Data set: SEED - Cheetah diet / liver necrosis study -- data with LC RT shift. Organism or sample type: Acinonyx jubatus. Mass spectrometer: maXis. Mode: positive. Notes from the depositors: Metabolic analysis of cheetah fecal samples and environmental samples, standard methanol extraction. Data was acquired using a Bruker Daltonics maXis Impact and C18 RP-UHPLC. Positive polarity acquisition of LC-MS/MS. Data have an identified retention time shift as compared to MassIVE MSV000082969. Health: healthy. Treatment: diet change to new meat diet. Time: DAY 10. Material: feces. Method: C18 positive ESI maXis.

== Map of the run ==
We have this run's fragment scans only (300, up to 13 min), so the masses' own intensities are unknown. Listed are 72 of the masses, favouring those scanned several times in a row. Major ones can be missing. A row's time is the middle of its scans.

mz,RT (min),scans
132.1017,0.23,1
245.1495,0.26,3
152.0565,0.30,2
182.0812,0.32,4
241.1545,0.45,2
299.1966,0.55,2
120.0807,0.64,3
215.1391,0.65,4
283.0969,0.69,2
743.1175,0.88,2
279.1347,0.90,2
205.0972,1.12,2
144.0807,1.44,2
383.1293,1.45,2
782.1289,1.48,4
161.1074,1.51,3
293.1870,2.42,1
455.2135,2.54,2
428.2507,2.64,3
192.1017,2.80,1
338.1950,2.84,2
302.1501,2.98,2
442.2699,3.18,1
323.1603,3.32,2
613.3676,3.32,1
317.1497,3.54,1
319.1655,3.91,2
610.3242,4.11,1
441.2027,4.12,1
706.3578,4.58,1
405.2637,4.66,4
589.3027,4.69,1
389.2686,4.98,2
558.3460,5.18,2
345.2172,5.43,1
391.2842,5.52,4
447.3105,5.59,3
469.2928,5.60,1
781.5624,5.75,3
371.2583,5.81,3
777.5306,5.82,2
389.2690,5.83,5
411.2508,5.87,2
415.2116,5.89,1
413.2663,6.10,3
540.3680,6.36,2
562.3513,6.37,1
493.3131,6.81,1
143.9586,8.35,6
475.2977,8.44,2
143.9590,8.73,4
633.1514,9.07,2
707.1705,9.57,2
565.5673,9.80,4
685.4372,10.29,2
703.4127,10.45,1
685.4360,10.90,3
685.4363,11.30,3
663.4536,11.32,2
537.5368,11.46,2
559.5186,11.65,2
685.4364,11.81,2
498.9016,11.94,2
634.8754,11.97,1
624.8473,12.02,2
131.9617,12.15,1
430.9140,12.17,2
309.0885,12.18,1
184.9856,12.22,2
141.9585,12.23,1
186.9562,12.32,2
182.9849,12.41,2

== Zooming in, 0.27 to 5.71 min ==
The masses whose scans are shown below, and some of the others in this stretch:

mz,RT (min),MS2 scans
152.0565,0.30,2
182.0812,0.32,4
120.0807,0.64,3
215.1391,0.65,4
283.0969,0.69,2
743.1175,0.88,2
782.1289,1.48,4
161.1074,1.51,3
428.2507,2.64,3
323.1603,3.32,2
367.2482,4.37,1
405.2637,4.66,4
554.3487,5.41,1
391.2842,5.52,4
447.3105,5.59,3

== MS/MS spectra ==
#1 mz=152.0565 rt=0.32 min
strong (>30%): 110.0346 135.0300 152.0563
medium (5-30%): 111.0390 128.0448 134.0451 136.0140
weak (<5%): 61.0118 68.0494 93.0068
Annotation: Composition C5H6N5O+; not identified further. Estimated probability 1.00. Likely class: Imidazopyrimidines.
Assigned peaks: 110.0346: C4H4N3O+ loss of CH2N2; 134.0451: C5H4N5+ loss of H2O; 135.0300: C5H3N4O+ loss of NH3; 152.0563: precursor

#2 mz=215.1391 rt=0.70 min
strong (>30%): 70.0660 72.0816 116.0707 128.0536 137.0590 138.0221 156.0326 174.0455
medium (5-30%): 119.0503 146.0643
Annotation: Likely formula C10H18N2O3 ([M+H]+, ion C10H19N2O3+). Estimated probability 0.90. Likely class: Carboxylic acids and derivatives.
Assigned peaks: 70.0660: C4H8N+; 72.0816: C4H10N+; 116.0707: C5H10NO2+ loss of C5H9NO; 137.0590: C8H9O2+

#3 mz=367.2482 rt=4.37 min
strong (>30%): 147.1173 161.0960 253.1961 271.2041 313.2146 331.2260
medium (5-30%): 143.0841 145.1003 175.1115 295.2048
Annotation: Composition C21H35O5+; not identified further. This ion alone may not settle the call. Estimated probability 0.91.
Assigned peaks: 145.1003: C11H13+; 147.1173: C11H15+; 161.0960: C11H13O+; 175.1115: C12H15O+; 253.1961: C19H25+; 295.2048: C21H27O+; 331.2260: C21H31O3+ loss of 2 H2O

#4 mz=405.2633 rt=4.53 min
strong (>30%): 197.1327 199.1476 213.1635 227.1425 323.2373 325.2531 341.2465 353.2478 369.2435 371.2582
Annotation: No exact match. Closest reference: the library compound, COC(=O)CCC(C)C1CCC2C3C(O)CC4CC(O)CCC4(C)C3CC(=O)C12C ([M+H]+ 421.2949), shifted by -16.0313 (-CH4). That gives C24H36O5 ([M+H]+). The link is tentative.
Assigned peaks: 197.1327: C15H17+; 199.1476: C15H19+; 213.1635: C16H21+; 227.1425: C16H19O+; 325.2531: C23H33O+ loss of CH4O4; 369.2435: C24H33O3+ loss of 2 H2O

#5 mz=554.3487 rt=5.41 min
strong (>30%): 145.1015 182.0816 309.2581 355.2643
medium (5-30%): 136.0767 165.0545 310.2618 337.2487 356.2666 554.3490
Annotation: Likely formula C33H47NO6 ([M+H]+, ion C33H48NO6+). Estimated probability 0.92. Likely class: Steroids and steroid derivatives.
Assigned peaks: 145.1015: C11H13+; 165.0545: C9H9O3+; 182.0816: C9H12NO3+; 309.2581: C23H33+; 355.2643: C24H35O2+; 554.3490: precursor
Candidates for C33H47NO6 [M+H]+, with the chance of each: CC(CCC(=O)NC(Cc1ccc(O)cc1)C(=O)O)C1CCC2C3CCC4CC(O)CCC4(C)C3CC(=O)C12C (in silico) (19%); none of these (81%)

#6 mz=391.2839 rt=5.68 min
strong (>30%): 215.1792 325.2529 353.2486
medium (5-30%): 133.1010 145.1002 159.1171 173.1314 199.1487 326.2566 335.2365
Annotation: Composition C24H39O4+; not identified further. Estimated probability 0.99. Likely class: Steroids and steroid derivatives.
Assigned peaks: 133.1010: C10H13+; 145.1002: C11H13+; 159.1171: C12H15+; 199.1487: C15H19+; 215.1792: C16H23+; 325.2529: C23H33O+

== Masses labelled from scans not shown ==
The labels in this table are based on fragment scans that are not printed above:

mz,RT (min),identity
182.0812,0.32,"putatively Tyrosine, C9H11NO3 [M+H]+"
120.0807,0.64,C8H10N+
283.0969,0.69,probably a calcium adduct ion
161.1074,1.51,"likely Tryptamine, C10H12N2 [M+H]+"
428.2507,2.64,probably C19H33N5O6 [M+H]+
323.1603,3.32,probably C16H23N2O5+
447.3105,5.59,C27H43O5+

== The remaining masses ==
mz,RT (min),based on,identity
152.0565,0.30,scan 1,C5H6N5O+
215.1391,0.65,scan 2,probably C10H18N2O3 [M+H]+
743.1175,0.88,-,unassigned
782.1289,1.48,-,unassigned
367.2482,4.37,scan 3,probably C21H35O5+
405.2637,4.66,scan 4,probably C24H36O5 [M+H]+
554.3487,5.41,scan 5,probably C33H47NO6 [M+H]+
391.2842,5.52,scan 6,C24H39O4+